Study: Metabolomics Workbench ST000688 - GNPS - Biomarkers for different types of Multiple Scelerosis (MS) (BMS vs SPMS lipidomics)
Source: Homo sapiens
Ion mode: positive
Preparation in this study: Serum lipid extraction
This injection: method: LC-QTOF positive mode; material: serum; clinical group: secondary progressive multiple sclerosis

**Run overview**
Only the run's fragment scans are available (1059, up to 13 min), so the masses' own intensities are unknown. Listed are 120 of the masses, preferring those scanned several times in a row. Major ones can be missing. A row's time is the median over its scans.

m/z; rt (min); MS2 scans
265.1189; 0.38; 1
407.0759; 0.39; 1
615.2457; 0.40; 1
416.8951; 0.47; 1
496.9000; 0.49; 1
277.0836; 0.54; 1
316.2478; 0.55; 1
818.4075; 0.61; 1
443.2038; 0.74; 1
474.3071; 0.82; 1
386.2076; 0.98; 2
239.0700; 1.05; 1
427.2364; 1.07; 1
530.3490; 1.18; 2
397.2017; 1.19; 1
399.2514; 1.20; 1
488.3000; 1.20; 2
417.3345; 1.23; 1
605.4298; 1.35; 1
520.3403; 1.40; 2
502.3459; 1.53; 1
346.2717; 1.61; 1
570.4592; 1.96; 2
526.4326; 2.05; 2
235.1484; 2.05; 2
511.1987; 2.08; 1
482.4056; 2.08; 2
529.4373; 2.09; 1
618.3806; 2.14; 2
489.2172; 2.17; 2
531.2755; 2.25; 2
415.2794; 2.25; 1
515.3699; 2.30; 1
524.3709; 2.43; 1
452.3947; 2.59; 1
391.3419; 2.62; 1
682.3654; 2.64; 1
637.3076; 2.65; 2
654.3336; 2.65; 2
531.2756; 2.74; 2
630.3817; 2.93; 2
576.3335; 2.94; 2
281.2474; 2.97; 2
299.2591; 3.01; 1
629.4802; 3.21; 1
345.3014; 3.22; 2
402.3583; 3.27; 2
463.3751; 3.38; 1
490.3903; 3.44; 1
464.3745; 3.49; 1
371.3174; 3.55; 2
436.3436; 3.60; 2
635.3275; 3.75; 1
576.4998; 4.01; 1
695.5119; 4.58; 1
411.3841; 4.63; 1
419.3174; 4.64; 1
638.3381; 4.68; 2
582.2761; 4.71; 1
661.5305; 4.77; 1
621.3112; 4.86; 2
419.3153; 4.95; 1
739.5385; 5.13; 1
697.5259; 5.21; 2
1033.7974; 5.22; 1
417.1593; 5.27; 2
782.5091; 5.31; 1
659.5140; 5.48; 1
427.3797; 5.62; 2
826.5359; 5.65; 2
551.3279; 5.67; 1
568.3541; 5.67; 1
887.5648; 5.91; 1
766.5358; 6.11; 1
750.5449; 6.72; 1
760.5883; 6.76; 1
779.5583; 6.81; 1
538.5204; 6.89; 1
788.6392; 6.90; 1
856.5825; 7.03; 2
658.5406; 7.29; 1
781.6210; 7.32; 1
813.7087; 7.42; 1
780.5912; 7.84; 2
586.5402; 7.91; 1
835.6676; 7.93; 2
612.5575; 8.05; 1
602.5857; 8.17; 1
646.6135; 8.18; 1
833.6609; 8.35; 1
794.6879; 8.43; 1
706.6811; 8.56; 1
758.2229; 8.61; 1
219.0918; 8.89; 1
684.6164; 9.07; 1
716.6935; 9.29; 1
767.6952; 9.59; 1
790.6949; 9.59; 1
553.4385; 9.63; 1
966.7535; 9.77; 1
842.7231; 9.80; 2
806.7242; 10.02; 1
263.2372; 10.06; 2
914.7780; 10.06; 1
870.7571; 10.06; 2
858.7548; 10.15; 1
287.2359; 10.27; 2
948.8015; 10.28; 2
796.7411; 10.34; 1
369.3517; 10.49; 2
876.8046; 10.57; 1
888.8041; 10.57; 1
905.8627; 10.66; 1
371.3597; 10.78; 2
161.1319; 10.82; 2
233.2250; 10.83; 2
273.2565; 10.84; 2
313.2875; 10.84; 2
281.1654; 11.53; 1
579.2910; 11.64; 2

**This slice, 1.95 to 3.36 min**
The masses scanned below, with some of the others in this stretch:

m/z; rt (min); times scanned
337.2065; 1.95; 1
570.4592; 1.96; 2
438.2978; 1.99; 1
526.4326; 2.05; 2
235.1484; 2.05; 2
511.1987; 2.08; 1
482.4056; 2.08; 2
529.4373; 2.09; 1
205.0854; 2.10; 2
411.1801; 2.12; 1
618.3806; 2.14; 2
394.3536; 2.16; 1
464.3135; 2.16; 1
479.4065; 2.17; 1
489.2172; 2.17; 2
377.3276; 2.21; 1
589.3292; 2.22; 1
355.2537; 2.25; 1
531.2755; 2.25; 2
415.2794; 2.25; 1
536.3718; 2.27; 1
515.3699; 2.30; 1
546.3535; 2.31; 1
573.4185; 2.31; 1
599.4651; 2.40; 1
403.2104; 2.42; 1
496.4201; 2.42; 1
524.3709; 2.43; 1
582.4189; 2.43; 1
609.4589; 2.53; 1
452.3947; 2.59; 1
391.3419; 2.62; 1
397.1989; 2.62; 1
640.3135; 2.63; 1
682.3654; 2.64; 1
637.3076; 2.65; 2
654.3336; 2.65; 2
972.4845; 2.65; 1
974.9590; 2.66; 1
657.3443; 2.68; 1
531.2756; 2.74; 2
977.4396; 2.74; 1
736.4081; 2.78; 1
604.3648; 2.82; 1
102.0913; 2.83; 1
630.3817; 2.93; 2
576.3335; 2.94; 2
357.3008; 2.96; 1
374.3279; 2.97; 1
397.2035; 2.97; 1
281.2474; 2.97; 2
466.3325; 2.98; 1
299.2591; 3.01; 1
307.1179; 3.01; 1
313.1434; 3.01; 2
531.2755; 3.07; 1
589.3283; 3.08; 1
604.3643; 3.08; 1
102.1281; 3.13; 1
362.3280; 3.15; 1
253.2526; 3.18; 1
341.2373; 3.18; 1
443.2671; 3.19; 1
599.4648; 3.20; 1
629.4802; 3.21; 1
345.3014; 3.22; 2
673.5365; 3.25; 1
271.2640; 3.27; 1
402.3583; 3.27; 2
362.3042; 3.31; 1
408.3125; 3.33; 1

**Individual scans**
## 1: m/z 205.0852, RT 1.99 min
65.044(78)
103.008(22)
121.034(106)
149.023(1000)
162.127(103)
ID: Ion formula probably C12H13O3+. This scan alone may not settle the call.
Peaks: 149.023: C8H5O3+ loss of C4H8
Candidates for C12H14O4 [M+H-H2O]+, with the chance of each: Diethyl phthalate, CCOC(=O)c1ccccc1C(=O)OCC, p=0.17; other, p=0.83

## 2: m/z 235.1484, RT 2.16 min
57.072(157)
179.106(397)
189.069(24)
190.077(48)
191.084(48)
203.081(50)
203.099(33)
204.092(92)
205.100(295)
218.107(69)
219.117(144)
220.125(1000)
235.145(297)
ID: Ion formula probably C18H19+.
Peaks: 191.084: C15H11+ loss of C3H8; 205.100: C16H13+ loss of C2H6; 219.117: C17H15+ loss of CH4; 220.125: C17H16+•; 235.145: C18H19+ precursor

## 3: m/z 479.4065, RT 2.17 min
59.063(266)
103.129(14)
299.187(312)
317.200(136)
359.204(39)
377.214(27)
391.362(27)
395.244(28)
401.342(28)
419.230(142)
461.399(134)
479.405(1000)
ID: The ion is C25H55N2O6+. Another ion of the same compound would help confirm this.

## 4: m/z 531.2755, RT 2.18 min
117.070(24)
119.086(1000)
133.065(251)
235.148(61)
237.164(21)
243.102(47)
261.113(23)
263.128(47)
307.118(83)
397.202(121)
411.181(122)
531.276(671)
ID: Ion formula probably C33H39O6+. Another ion of the same compound would help confirm this.
Peaks: 119.086: C9H11+; 133.065: C9H9O+; 235.148: C18H19+; 243.102: C15H15O3+; 263.128: C15H19O4+; 307.118: C16H19O6+; 397.202: C24H29O5+; 411.181: C24H27O6+; 531.276: C33H39O6+ precursor

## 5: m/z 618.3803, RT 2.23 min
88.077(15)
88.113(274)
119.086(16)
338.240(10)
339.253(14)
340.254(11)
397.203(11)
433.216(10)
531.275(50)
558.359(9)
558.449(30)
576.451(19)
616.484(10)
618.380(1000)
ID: Fragments with one fitting formula: 119.086 C9H11+, 88.113 C5H14N+.

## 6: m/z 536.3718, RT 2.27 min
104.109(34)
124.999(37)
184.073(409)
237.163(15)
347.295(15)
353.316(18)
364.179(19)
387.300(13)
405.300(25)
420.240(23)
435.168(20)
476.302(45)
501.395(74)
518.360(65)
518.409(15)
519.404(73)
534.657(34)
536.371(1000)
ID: C27H55NO7P+; most likely C27H54NO7P as [M+H]+. No structure assigned. Likely class: Glycerophospholipids.
Peaks: 124.999: C2H6O4P+; 184.073: C5H15NO4P+; 405.300: C25H41O4+; 518.360: C27H53NO6P+ loss of H2O; 536.371: C27H55NO7P+ precursor

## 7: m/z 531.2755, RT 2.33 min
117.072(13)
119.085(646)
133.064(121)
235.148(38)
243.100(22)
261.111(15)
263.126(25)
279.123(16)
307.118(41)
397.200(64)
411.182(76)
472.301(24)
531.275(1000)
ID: Formula candidates: C33H39O6+, score 0.41. Fragments with one fitting formula: 119.085 C9H11+.

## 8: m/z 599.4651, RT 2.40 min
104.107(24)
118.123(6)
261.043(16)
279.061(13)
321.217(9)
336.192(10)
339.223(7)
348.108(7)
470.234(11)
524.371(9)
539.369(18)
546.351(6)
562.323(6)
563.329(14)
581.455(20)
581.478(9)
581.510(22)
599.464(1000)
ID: Precursor loses H2O to 581.455. Fragments with one fitting formula: 118.123 C6H16NO+, 104.107 C5H14NO+. Often a marker: 104.107 (choline); isomers are possible.

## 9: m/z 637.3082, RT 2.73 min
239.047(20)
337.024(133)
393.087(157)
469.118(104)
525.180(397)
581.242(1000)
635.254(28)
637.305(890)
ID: Ion formula probably C33H51O8P2+. Another ion of the same compound would help confirm this.
Peaks: 393.087: C15H23O8P2+; 469.118: C21H27O8P2+; 525.180: C25H35O8P2+; 581.242: C29H43O8P2+ loss of C4H8; 637.305: C33H51O8P2+ precursor

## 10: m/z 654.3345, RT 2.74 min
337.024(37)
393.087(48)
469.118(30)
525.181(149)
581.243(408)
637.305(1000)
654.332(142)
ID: Ion formula probably C33H54NO8P2+.
Peaks: 393.087: C15H23O8P2+; 525.181: C25H35O8P2+; 581.243: C29H43O8P2+ loss of C4H11N; 637.305: C33H51O8P2+ loss of NH3; 654.332: C33H54NO8P2+ precursor
Candidates for C33H50O8P2 [M+NH4]+, with the chance of each: CC(C)(C)c1ccc(OP2(=O)OCC3(CO2)COP(=O)(Oc2ccc(C(C)(C)C)cc2C(C)(C)C)OC3)c(C(C)(C)C)c1, p=0.38; other, p=0.62

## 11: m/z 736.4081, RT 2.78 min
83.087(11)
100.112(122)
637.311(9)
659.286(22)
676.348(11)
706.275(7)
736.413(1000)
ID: Fragments with one fitting formula: 100.112 C6H14N+, 83.087 C6H11+.

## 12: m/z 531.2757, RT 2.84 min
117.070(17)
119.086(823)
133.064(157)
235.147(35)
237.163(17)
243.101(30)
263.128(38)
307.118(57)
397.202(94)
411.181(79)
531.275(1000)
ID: Ion formula probably C33H39O6+. Another ion of the same compound would help confirm this.
Peaks: 119.086: C9H11+; 133.064: C9H9O+; 235.147: C18H19+; 263.128: C15H19O4+; 307.118: C16H19O6+; 397.202: C24H29O5+; 411.181: C24H27O6+; 531.275: C33H39O6+ precursor

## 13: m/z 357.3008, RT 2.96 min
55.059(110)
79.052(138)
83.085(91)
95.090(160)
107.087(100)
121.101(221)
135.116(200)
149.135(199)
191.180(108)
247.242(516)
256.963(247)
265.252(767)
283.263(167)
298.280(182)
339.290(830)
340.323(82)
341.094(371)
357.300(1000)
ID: Lipid MG 18:1 (C21H40O4, [M+H]+); chains and positions are not fixed.
Peaks: 83.085: C6H11+; 121.101: C9H13+; 135.116: C10H15+; 191.180: C14H23+; 247.242: C18H31+; 265.252: C18H33O+ loss of C3H8O3; 283.263: C18H35O2+ loss of C3H6O2; 339.290: C21H39O3+ loss of H2O; 357.300: C21H41O4+ precursor

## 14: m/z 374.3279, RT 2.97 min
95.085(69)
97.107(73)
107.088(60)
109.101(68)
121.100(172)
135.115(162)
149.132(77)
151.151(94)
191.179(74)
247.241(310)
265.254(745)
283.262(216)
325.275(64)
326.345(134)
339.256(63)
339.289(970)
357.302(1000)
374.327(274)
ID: Comes out with scan 13, and the two masses fit one molecule, C21H40O4, as [M+H]+ there and [M+NH4]+ here. Probably MG 18:1, C21H40O4, as [M+NH4]+.
Peaks: 95.085: C7H11+; 109.101: C8H13+; 121.100: C9H13+; 149.132: C11H17+; 191.179: C14H23+; 247.241: C18H31+; 265.254: C18H33O+; 283.262: C18H35O2+ loss of C3H9NO2; 325.275: C20H37O3+; 339.289: C21H39O3+ loss of H2O + NH3; 357.302: C21H41O4+ loss of NH3; 374.327: C21H44NO4+ precursor

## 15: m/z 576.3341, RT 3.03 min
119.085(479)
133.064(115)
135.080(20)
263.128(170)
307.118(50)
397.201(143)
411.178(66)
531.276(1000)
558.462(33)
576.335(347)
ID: Formula candidates: C35H46NO6+, score 0.34. Precursor loses C2H7N to 531.276. Fragments with one fitting formula: 119.085 C9H11+.

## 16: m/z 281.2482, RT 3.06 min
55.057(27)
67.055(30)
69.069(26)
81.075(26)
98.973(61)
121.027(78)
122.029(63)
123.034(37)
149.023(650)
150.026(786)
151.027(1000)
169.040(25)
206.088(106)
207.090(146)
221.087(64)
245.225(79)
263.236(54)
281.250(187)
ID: Ion formula probably C18H33O2+. This scan alone may not settle the call. Much of the strong signal is not assigned to this ion.

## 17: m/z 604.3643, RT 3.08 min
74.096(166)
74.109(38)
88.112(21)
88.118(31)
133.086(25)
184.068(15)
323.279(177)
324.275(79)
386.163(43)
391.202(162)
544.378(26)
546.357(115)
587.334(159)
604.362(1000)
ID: Precursor loses NH3 to 587.334. Fragments with one fitting formula: 88.112 C5H14N+, 74.096 C4H12N+.

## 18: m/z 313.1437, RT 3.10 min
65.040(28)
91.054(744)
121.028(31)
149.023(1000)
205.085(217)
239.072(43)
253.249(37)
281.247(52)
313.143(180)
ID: [M+H]+ of C19H20O4; a weak lead is Benzyl butyl phthalate, CCCCOC(=O)c1ccccc1C(=O)OCc1ccccc1 or something close to it. Likely class: Benzene and substituted derivatives.
Peaks: 91.054: C7H7+; 149.023: C8H5O3+; 205.085: C12H13O3+; 239.072: C15H11O3+ loss of C4H10O; 313.143: C19H21O4+ precursor

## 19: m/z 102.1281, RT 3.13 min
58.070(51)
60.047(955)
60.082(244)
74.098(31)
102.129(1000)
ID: Ion formula probably C6H16N+.

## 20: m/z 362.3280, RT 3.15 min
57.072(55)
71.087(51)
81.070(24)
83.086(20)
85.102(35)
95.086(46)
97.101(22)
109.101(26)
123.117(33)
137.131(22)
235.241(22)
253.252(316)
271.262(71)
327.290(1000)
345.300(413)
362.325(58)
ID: Probably MG 17:0, C20H40O4, as [M+NH4]+.
Peaks: 71.087: C5H11+; 95.086: C7H11+; 253.252: C17H33O+; 271.262: C17H35O2+ loss of C3H9NO2; 327.290: C20H39O3+ loss of H2O + NH3; 345.300: C20H41O4+ loss of NH3; 362.325: C20H44NO4+ precursor

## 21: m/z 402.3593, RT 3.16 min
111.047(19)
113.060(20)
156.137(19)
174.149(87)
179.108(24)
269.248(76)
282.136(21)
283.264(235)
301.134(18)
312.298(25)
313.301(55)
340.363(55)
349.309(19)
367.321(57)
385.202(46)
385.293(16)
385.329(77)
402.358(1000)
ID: Ion formula probably C23H48NO4+.
Peaks: 113.060: C6H9O2+; 156.137: C9H18NO+; 174.149: C9H20NO2+; 179.108: C11H15O2+; 269.248: C17H33O2+; 283.264: C18H35O2+; 349.309: C23H41O2+ loss of 2 H2O + NH3; 367.321: C23H43O3+ loss of H2O + NH3; 385.329: C23H45O4+ loss of NH3; 402.358: C23H48NO4+ precursor

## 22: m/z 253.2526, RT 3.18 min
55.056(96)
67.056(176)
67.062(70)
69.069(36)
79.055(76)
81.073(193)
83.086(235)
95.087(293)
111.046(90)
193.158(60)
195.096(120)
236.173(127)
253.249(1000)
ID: The ion is C17H33O+. This scan alone may not settle the call.

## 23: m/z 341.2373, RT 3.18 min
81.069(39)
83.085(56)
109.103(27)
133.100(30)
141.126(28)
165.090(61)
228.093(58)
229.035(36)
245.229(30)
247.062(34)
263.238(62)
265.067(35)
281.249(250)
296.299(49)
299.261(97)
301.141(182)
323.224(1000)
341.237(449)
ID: Precursor loses H2O to 323.224. Fragments with one fitting formula: 83.085 C6H11+.

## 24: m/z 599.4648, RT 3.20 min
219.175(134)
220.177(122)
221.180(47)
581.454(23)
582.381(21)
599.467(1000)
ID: Ion formula probably C36H64NaO5+. Another ion of the same compound would help confirm this.

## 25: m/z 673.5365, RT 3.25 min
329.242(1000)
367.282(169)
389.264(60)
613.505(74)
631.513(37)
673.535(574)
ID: Formula candidates: C37H73N2O8+, score 0.22.

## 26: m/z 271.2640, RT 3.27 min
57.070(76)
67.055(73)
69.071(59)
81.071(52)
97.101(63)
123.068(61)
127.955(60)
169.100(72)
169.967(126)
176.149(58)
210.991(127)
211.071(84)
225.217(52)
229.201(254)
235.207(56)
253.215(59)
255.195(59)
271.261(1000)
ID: The ion is C17H35O2+. This scan alone may not settle the call.

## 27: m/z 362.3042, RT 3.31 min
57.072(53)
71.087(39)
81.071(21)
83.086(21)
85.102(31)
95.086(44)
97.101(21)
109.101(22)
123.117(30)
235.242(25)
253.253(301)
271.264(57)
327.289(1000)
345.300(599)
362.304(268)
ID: Formula candidates: C23H40NO2+, score 0.62. The first would be C23H39NO2 as [M+H]+. Assuming C23H40NO2+: fragment formulas: 271.264 C17H35O2+, 253.253 C17H33O+, 95.086 C7H11+.

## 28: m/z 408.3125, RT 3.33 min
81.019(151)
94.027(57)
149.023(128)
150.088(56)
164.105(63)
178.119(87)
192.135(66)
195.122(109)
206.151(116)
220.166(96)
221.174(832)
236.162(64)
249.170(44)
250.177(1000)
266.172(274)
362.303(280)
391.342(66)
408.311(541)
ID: Ion formula probably C24H42NO4+. This scan alone may not settle the call.
Peaks: 149.023: C8H5O3+; 221.174: C11H25O4+; 362.303: C23H40NO2+ loss of CH2O2; 408.311: C24H42NO4+ precursor

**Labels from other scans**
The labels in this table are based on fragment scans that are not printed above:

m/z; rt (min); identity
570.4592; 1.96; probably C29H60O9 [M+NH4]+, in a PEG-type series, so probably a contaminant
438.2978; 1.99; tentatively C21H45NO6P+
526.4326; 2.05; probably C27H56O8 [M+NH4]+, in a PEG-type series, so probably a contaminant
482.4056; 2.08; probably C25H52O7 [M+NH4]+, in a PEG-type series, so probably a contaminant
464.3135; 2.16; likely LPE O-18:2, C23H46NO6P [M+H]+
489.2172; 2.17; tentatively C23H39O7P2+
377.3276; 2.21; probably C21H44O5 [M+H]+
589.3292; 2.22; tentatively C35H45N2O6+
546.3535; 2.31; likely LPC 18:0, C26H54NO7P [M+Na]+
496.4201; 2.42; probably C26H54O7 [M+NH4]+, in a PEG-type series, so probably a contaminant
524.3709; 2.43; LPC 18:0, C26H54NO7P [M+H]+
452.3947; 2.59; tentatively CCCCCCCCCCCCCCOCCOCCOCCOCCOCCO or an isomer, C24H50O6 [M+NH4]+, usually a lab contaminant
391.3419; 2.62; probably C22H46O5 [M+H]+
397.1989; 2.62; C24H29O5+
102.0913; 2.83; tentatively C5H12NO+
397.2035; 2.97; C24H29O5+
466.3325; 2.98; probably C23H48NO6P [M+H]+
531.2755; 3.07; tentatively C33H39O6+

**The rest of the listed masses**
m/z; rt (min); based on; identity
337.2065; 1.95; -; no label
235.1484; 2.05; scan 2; tentatively C18H19+
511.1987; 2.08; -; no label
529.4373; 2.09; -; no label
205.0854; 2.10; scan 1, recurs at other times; tentatively C12H13O3+ (perhaps background, or a peak's tail)
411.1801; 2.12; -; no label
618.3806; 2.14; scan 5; no label
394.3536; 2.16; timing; probably [M+NH4]+ of the molecule that gives 377.3276 (C21H44O5)
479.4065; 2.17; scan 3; probably C25H55N2O6+
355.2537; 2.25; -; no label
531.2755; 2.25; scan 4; tentatively C33H39O6+
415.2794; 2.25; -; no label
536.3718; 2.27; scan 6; probably C27H54NO7P [M+H]+
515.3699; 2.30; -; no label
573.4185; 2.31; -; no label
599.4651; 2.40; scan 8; no label
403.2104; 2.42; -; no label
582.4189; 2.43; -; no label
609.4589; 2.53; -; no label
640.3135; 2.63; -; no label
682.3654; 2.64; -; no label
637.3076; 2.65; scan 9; tentatively C33H51O8P2+
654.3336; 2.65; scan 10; tentatively C33H54NO8P2+
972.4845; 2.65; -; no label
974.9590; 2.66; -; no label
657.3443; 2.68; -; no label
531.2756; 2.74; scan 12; tentatively C33H39O6+
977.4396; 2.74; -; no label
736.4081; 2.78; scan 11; no label
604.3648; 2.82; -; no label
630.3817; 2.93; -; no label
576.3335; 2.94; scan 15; no label
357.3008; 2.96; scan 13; MG 18:1, C21H40O4 [M+H]+
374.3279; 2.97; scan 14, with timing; probably [M+NH4]+ of the molecule that gives 357.3008 (MG 18:1)
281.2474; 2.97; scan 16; tentatively C18H33O2+ (the spectrum may be mixed)
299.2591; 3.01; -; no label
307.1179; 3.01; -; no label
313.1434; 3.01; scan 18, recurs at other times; tentatively Benzyl butyl phthalate or an isomer, C19H20O4 [M+H]+, usually a lab contaminant (perhaps background, or a peak's tail)
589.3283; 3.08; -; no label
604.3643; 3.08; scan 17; no label
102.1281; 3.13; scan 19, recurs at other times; tentatively C6H16N+ (perhaps background, or a peak's tail)
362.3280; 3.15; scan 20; likely MG 17:0, C20H40O4 [M+NH4]+
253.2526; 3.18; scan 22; probably C17H33O+
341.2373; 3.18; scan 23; no label
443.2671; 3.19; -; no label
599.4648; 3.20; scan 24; tentatively C36H64NaO5+
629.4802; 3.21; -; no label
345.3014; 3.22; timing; probably [M+H]+ of the molecule that gives 362.3280 (likely MG 17:0)
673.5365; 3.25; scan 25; no label
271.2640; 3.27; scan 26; probably C17H35O2+
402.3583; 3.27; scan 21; tentatively C23H48NO4+
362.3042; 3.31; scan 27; no label
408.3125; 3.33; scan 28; tentatively C24H42NO4+

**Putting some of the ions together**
- At 2.21 min, 2 masses probably come from one molecule, C21H44O5: 377.3276 [M+H]+ and 394.3536 [M+NH4]+.
- At 2.96 min, 2 masses probably come from one molecule, MG 18:1 (C21H40O4): 357.3008 [M+H]+ and 374.3279 [M+NH4]+.
- At 3.15 min, 2 masses probably come from one molecule, likely MG 17:0 (C20H40O4): 362.3280 [M+NH4]+ and 345.3014 [M+H]+.